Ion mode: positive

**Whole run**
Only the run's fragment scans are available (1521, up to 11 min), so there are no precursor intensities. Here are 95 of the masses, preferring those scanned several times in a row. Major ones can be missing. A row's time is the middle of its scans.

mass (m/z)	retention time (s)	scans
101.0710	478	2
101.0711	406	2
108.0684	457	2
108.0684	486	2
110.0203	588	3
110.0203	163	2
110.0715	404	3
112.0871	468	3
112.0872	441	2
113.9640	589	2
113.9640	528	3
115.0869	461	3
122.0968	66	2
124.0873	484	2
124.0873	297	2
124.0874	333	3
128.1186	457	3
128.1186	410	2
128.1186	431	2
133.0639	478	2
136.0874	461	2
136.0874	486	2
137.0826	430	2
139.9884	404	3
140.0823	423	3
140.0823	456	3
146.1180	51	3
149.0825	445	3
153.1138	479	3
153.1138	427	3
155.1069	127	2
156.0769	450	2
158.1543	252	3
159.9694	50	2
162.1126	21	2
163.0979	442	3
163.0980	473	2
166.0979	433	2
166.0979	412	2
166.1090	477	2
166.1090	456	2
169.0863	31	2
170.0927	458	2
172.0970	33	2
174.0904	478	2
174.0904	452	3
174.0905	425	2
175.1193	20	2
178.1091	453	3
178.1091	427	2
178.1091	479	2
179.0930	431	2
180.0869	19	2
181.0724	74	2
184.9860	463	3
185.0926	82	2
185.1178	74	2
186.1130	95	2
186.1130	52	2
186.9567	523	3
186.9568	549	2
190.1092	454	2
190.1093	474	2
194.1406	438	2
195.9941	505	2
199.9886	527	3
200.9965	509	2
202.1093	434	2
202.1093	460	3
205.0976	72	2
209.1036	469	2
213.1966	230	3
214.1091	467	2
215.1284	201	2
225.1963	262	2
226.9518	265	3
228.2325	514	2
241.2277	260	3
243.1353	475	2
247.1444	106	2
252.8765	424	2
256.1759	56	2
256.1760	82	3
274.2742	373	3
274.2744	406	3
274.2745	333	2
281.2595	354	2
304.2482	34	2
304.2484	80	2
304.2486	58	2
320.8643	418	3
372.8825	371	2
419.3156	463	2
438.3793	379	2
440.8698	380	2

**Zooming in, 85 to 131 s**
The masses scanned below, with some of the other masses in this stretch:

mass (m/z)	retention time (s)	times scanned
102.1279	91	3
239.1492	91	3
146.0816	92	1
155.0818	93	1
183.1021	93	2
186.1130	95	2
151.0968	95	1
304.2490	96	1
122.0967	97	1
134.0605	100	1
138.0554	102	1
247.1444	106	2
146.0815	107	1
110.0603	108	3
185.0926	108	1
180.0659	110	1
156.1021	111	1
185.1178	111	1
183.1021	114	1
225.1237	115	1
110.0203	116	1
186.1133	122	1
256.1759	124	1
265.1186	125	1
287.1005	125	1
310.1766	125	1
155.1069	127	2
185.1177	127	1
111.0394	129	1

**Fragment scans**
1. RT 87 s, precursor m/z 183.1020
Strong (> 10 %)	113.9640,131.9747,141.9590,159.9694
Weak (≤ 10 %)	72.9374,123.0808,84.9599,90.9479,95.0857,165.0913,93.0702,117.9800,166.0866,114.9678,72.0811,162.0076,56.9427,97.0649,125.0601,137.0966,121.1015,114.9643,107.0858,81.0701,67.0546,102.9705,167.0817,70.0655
Likely inorganic or metal-containing ion. Estimated probability 0.80.

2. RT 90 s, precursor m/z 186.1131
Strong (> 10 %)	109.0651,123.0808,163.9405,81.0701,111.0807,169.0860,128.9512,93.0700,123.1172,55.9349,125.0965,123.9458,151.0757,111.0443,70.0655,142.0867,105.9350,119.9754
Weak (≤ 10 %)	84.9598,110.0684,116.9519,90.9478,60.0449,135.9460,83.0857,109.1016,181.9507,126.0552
Tentative composition C9H16NO3+. Estimated probability 0.81.
Peak assignments:
  m/z 81.0701 C6H9+
  m/z 83.0857 C6H11+
  m/z 93.0700 C7H9+ (C2H7NO3 lost)
  m/z 109.0651 C7H9O+ (C2H7NO2 lost)
  m/z 109.1016 C8H13+ (CH3NO3 lost)
  m/z 111.0443 C6H7O2+ (C3H9NO lost)
  m/z 111.0807 C7H11O+ (C2H5NO2 lost)
  m/z 123.0808 C8H11O+ (CH5NO2 lost)
  m/z 125.0965 C8H13O+ (CH3NO2 lost)
  m/z 151.0757 C9H11O2+ (H2O + NH3 lost)
  m/z 169.0860 C9H13O3+ (NH3 lost)

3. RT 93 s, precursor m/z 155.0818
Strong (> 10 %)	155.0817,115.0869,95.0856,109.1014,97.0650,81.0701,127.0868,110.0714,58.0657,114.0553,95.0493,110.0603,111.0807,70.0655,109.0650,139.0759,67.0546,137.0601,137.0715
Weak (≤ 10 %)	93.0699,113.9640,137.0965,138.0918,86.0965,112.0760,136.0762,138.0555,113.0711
The ion is C7H11N2O2+. Estimated probability 1.00.
Peak assignments:
  m/z 58.0657 C3H8N+ (C4H3NO2 lost)
  m/z 67.0546 C5H7+ (C2H4N2O2 lost)
  m/z 70.0655 C4H8N+ (C3H3NO2 lost)
  m/z 81.0701 C6H9+ (CH2N2O2 lost)
  m/z 95.0493 C6H7O+ (CH4N2O lost)
  m/z 97.0650 C6H9O+ (CH2N2O lost)
  m/z 110.0603 C6H8NO+ (CH3NO lost)
  m/z 112.0760 C6H10NO+ (HNCO lost)
  m/z 113.0711 C5H9N2O+ (C2H2O lost)
  m/z 114.0553 C5H8NO2+ (C2H3N lost)
  m/z 127.0868 C6H11N2O+ (CO lost)
  m/z 137.0715 C7H9N2O+ (H2O lost)
  m/z 138.0555 C7H8NO2+ (NH3 lost)
  m/z 155.0817 C7H11N2O2+ (precursor)

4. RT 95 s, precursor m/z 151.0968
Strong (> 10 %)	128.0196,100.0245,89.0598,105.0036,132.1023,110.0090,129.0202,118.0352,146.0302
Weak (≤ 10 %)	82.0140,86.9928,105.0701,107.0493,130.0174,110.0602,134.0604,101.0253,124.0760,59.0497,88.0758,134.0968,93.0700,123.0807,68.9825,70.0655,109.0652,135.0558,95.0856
The ion is C6H15O4+. Much of the strong signal is not assigned to this ion.

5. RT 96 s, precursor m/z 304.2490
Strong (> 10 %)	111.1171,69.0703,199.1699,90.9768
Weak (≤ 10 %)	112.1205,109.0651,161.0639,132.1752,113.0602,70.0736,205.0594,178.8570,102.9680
[M+NH4]+ of C16H30O4, probably 2,2,4-Trimethyl-1,3-pentadienol diisobutyrate, CC(C)C(=O)OCC(C)(C)C(OC(=O)C(C)C)C(C)C. Estimated probability 0.85. Class: Carboxylic acids and derivatives.
Possible structures for C16H30O4 [M+NH4]+ (probability):
  2,2,4-Trimethyl-1,3-pentadienol diisobutyrate, CC(C)C(=O)OCC(C)(C)C(OC(=O)C(C)C)C(C)C (0.85)
  (3-butanoyloxy-2,2,4-trimethylpentyl) butanoate, CCCC(=O)OCC(C)(C)C(OC(=O)CCC)C(C)C (0.04)
  none of these (0.11)
Peak assignments:
  m/z 69.0703 C5H9+
  m/z 109.0651 C7H9O+
  m/z 111.1171 C8H15+
  m/z 199.1699 C12H23O2+

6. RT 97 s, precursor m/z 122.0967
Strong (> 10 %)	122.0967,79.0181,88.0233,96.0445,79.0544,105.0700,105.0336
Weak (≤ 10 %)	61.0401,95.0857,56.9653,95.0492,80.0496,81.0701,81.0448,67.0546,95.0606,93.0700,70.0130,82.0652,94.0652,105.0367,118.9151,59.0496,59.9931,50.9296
Tentative composition C8H12N+. The call may need more than this one scan.

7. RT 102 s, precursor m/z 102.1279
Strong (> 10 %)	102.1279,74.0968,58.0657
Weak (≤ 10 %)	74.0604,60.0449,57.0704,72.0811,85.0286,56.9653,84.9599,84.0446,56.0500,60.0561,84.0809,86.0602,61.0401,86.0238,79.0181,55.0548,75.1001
Likely formula C6H15N ([M+H]+, ion C6H16N+). Estimated probability 0.90. Class: Organonitrogen compounds.
Possible structures for C6H15N [M+H]+ (probability):
  Triethylamine, CCN(CC)CC (0.34)
  none of these (0.66)
Peak assignments:
  m/z 55.0548 C4H7+
  m/z 57.0704 C4H9+ (C2H7N lost)
  m/z 58.0657 C3H8N+ (C3H8 lost)
  m/z 72.0811 C4H10N+ (C2H6 lost)
  m/z 74.0968 C4H12N+ (C2H4 lost)
  m/z 102.1279 C6H16N+ (precursor)

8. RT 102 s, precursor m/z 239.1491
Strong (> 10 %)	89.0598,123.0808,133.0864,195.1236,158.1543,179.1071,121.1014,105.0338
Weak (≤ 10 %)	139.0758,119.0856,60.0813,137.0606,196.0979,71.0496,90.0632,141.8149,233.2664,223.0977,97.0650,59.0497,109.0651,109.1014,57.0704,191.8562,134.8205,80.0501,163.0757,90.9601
Tentatively pentaethylene glycol, OCCOCCOCCOCCOCCO or a related isomer (C10H22O6, [M+H]+). Estimated probability 0.58.
Possible structures for C10H22O6 [M+H]+ (probability):
  pentaethylene glycol, OCCOCCOCCOCCOCCO (0.43)
  none of these (0.57)
Peak assignments:
  m/z 57.0704 C4H9+
  m/z 59.0497 C3H7O+
  m/z 71.0496 C4H7O+
  m/z 89.0598 C4H9O2+
  m/z 97.0650 C6H9O+
  m/z 105.0338 C7H5O+
  m/z 109.0651 C7H9O+
  m/z 109.1014 C8H13+
  m/z 119.0856 C9H11+
  m/z 121.1014 C9H13+
  m/z 123.0808 C8H11O+
  m/z 133.0864 C6H13O3+
  m/z 137.0606 C8H9O2+
  m/z 139.0758 C8H11O2+
  m/z 195.1236 C8H19O5+ (C2H4O lost)

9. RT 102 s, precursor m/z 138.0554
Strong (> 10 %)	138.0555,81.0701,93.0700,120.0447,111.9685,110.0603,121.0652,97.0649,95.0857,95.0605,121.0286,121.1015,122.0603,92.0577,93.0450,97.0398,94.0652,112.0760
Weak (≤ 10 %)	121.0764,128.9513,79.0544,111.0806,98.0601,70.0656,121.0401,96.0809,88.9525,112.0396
Tentative composition C7H8NO2+.

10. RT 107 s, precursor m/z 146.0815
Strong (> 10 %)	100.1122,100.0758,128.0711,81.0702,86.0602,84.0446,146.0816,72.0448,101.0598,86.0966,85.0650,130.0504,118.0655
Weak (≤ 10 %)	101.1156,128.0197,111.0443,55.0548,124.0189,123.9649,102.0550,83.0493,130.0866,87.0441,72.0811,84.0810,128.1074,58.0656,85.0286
Likely formula C6H11NO3 ([M+H]+, ion C6H12NO3+). Estimated probability 0.95.
Peak assignments:
  m/z 55.0548 C4H7+ (C2H5NO3 lost)
  m/z 58.0656 C3H8N+ (C3H4O3 lost)
  m/z 72.0448 C3H6NO+ (C3H6O2 lost)
  m/z 72.0811 C4H10N+ (C2H2O3 lost)
  m/z 83.0493 C5H7O+ (CH5NO2 lost)
  m/z 84.0446 C4H6NO+ (C2H6O2 lost)
  m/z 84.0810 C5H10N+ (CH2O3 lost)
  m/z 85.0286 C4H5O2+ (C2H7NO lost)
  m/z 85.0650 C5H9O+ (CH3NO2 lost)
  m/z 86.0602 C4H8NO+ (C2H4O2 lost)
  m/z 87.0441 C4H7O2+ (C2H5NO lost)
  m/z 100.0758 C5H10NO+ (CH2O2 lost)
  m/z 101.0598 C5H9O2+ (CH3NO lost)
  m/z 102.0550 C4H8NO2+ (C2H4O lost)
  m/z 111.0443 C6H7O2+ (H2O + NH3 lost)
  m/z 128.0711 C6H10NO2+ (H2O lost)
  m/z 130.0504 C5H8NO3+ (CH4 lost)
  m/z 146.0816 C6H12NO3+ (precursor)

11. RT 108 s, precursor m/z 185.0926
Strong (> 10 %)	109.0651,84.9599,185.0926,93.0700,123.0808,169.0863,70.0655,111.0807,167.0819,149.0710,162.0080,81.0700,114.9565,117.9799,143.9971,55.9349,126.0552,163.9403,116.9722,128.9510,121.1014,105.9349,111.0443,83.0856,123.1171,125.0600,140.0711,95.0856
Likely formula C8H12N2O3 ([M+H]+, ion C8H13N2O3+).

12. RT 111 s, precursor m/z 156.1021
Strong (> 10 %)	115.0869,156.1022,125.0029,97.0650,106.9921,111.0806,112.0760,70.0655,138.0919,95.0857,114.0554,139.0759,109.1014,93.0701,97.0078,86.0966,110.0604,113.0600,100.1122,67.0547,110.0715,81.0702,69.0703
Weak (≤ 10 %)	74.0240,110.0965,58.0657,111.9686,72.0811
The ion is C8H14NO2+. Estimated probability 0.98.
Peak assignments:
  m/z 58.0657 C3H8N+ (C5H6O2 lost)
  m/z 67.0547 C5H7+ (C3H7NO2 lost)
  m/z 69.0703 C5H9+ (C3H5NO2 lost)
  m/z 70.0655 C4H8N+ (C4H6O2 lost)
  m/z 72.0811 C4H10N+ (C4H4O2 lost)
  m/z 74.0240 C2H4NO2+ (C6H10 lost)
  m/z 81.0702 C6H9+ (C2H5NO2 lost)
  m/z 86.0966 C5H12N+ (C3H2O2 lost)
  m/z 93.0701 C7H9+ (CH5NO2 lost)
  m/z 95.0857 C7H11+ (CH3NO2 lost)
  m/z 97.0650 C6H9O+ (C2H5NO lost)
  m/z 100.1122 C6H14N+ (C2O2 lost)
  m/z 110.0604 C6H8NO+ (C2H6O lost)
  m/z 110.0965 C7H12N+ (CH2O2 lost)
  m/z 111.0806 C7H11O+ (CH3NO lost)
  m/z 112.0760 C6H10NO+ (C2H4O lost)
  m/z 113.0600 C6H9O2+ (C2H5N lost)
  m/z 114.0554 C5H8NO2+ (C3H6 lost)
  m/z 138.0919 C8H12NO+ (H2O lost)
  m/z 139.0759 C8H11O2+ (NH3 lost)
  m/z 156.1022 C8H14NO2+ (precursor)

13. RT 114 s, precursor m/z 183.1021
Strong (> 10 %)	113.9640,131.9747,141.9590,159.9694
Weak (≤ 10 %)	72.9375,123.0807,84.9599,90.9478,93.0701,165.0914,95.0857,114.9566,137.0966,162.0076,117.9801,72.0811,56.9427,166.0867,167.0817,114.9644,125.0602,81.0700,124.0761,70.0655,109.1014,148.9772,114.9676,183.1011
Likely inorganic or metal-containing ion. Estimated probability 0.80.

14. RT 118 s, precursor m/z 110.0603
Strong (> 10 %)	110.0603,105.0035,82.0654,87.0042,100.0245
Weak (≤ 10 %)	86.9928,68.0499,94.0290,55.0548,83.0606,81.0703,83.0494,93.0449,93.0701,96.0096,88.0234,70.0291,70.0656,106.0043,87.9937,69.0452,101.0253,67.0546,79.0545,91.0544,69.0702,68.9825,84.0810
Tentative composition C6H8NO+. The call may need more than this one scan.

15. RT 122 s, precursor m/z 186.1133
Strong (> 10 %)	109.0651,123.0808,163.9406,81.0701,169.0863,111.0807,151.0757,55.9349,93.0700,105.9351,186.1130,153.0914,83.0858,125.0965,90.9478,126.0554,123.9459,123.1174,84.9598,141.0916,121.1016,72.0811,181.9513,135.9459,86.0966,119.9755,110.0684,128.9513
Tentative composition C9H16NO3+. Estimated probability 0.81.
Peak assignments:
  m/z 81.0701 C6H9+
  m/z 83.0858 C6H11+
  m/z 93.0700 C7H9+ (C2H7NO3 lost)
  m/z 109.0651 C7H9O+ (C2H7NO2 lost)
  m/z 111.0807 C7H11O+ (C2H5NO2 lost)
  m/z 123.0808 C8H11O+ (CH5NO2 lost)
  m/z 125.0965 C8H13O+ (CH3NO2 lost)
  m/z 141.0916 C8H13O2+ (CH3NO lost)
  m/z 151.0757 C9H11O2+ (H2O + NH3 lost)
  m/z 169.0863 C9H13O3+ (NH3 lost)
  m/z 186.1130 C9H16NO3+ (precursor)

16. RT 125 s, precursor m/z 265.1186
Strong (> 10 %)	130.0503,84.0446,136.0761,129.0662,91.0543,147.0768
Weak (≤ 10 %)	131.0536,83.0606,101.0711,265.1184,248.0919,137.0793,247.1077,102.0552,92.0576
[M+H]+, C13H16N2O4, c1ccccc1CC(=O)NC(CCC(N)=O)C(=O)O, Phenylacetylglutamine [level 2].
Peak assignments:
  m/z 83.0606 C4H7N2+
  m/z 84.0446 C4H6NO+
  m/z 91.0543 C7H7+ benzyl/tropylium
  m/z 101.0711 C4H9N2O+
  m/z 102.0552 C4H8NO2+
  m/z 129.0662 C5H9N2O2+
  m/z 130.0503 C5H8NO3+
  m/z 136.0761 C8H10NO+
  m/z 147.0768 C5H11N2O3+
  m/z 247.1077 C13H15N2O3+ (H2O lost)
  m/z 248.0919 C13H14NO4+ (NH3 lost)
  m/z 265.1184 C13H17N2O4+ (precursor)

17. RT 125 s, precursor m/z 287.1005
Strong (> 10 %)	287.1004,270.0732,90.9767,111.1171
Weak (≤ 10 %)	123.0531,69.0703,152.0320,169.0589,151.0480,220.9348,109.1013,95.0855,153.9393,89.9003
Comes out with scan 16, and the two masses fit one molecule, C13H16N2O4, as [M+H]+ there and [M+Na]+ here. Phenylacetylglutamine, NC(=O)CCC(NC(=O)Cc1ccccc1)C(=O)O; C13H16N2O4, [M+Na]+. No standard was run. Estimated probability 0.90. Class: Carboxylic acids and derivatives.
Possible structures for C13H16N2O4 [M+Na]+ (probability):
  Phenylacetylglutamine, NC(=O)CCC(NC(=O)Cc1ccccc1)C(=O)O (0.90)
  none of these (0.10)
Peak assignments:
  m/z 69.0703 C5H9+
  m/z 95.0855 C7H11+
  m/z 109.1013 C8H13+
  m/z 123.0531 C4H8N2NaO+
  m/z 151.0480 C5H8N2NaO2+
  m/z 152.0320 C5H7NNaO3+
  m/z 169.0589 C5H10N2NaO3+
  m/z 270.0732 C13H13NNaO4+ (NH3 lost)
  m/z 287.1004 C13H16N2NaO4+ (precursor)

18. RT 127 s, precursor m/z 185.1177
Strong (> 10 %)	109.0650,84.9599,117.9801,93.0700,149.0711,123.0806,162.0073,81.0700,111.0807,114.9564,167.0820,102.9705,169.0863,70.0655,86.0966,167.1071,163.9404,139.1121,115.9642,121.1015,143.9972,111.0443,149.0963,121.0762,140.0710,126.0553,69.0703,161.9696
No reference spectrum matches. No confident formula. Mass differences fit H2O to 167.1071, 2 H2O to 149.0963, CH2O2 to 139.1121, CH2O2 + H2O to 121.1015. Small ions: 140.0710 C7H10NO2+, 139.1121 C9H15O+, 126.0553 C6H8NO2+, 123.0806 C8H11O+, 121.1015 C9H13+, 111.0807 C7H11O+, 111.0443 C6H7O2+, 109.0650 C7H9O+, 93.0700 C7H9+, 81.0700 C6H9+, 69.0703 C5H9+.

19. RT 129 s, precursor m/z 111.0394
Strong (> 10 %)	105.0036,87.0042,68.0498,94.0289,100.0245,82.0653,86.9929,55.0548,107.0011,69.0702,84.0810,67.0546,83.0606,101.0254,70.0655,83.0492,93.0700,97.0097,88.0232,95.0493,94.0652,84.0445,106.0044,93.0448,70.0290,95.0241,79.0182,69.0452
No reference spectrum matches. No confident formula.

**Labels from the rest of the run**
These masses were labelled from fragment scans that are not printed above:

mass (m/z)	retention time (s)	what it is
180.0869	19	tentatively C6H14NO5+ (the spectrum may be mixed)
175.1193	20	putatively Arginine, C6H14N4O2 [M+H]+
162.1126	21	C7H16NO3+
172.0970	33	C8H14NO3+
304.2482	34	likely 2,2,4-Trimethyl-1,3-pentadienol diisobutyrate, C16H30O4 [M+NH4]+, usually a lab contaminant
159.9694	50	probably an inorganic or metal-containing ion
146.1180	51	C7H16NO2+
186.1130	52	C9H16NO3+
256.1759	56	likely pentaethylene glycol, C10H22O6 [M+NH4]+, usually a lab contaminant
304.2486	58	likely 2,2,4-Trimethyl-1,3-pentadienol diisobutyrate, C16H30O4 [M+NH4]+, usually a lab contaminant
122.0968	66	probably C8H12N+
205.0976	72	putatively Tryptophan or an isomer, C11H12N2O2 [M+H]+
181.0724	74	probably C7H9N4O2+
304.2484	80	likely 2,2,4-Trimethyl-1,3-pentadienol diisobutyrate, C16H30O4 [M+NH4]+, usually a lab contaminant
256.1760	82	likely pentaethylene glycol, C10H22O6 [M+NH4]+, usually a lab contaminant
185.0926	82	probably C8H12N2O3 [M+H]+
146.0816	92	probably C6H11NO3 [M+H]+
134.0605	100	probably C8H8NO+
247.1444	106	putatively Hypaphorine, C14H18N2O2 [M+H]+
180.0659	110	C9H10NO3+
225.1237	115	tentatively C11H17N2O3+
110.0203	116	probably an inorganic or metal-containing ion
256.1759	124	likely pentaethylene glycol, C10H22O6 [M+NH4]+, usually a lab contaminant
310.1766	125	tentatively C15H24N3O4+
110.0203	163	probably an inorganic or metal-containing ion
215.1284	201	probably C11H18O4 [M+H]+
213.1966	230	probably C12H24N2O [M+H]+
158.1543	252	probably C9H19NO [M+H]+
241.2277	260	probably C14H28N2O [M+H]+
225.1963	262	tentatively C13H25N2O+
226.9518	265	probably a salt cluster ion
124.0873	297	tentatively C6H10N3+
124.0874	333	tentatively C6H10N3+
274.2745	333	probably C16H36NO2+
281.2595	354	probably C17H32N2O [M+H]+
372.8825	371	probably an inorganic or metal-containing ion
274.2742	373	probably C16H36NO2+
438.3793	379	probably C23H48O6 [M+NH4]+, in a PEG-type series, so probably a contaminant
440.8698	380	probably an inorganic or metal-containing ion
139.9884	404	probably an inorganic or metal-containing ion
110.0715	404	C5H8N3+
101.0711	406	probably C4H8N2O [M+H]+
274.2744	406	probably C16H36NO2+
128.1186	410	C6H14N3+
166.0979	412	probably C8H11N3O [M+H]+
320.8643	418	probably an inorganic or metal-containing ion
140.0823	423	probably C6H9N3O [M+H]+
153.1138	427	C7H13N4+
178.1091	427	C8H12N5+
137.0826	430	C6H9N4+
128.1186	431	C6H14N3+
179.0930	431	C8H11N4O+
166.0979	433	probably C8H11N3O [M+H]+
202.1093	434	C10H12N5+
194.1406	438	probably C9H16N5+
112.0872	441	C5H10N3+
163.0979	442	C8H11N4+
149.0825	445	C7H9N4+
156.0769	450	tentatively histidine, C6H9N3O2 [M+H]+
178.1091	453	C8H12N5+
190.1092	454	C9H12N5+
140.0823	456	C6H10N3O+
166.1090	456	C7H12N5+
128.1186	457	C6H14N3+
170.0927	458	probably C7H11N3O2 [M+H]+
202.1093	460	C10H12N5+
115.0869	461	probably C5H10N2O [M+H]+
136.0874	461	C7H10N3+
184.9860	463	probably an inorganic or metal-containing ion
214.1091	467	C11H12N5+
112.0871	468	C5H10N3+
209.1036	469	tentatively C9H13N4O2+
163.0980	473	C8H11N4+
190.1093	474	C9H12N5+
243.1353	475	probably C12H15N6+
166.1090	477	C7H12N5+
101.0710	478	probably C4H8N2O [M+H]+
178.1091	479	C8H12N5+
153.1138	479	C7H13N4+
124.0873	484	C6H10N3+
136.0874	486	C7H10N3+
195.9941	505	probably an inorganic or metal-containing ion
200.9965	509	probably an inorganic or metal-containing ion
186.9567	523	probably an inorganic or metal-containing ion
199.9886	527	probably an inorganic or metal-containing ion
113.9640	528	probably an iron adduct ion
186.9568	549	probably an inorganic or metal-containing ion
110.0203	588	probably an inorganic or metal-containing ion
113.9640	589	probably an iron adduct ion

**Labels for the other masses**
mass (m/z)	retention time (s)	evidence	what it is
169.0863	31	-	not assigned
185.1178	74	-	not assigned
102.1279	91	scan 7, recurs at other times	probably C6H15N [M+H]+ (perhaps background, or a peak's tail)
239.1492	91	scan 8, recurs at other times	tentatively pentaethylene glycol or an isomer, C10H22O6 [M+H]+, usually a lab contaminant (perhaps background, or a peak's tail)
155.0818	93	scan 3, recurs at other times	C7H11N2O2+ (perhaps background, or a peak's tail)
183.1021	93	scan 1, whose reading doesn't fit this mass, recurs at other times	not assigned (perhaps background, or a peak's tail)
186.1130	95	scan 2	tentatively C9H16NO3+
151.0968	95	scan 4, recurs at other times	probably C6H15O4+ (the spectrum may be mixed) (perhaps background, or a peak's tail)
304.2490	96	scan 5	likely 2,2,4-Trimethyl-1,3-pentadienol diisobutyrate, C16H30O4 [M+NH4]+, usually a lab contaminant
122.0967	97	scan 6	tentatively C8H12N+
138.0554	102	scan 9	tentatively C7H8NO2+
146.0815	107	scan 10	probably C6H11NO3 [M+H]+
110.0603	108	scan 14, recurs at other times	tentatively C6H8NO+ (perhaps background, or a peak's tail)
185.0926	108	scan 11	probably C8H12N2O3 [M+H]+
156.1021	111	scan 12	C8H14NO2+
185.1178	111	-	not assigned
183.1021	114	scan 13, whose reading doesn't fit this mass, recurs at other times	not assigned (perhaps background, or a peak's tail)
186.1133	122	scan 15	tentatively C9H16NO3+
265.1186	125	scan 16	putatively Phenylacetylglutamine, C13H16N2O4 [M+H]+
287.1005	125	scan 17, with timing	probably [M+Na]+ of the molecule that gives 265.1186 (putatively Phenylacetylglutamine)
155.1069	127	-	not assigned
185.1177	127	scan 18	not assigned
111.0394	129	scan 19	not assigned
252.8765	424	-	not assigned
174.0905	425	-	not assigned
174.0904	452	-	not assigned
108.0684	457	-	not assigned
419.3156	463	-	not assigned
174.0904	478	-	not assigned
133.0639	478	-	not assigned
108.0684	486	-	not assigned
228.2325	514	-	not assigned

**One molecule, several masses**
- At 125 s, 2 masses probably come from one molecule, putatively Phenylacetylglutamine (C13H16N2O4): 265.1186 [M+H]+ and 287.1005 [M+Na]+.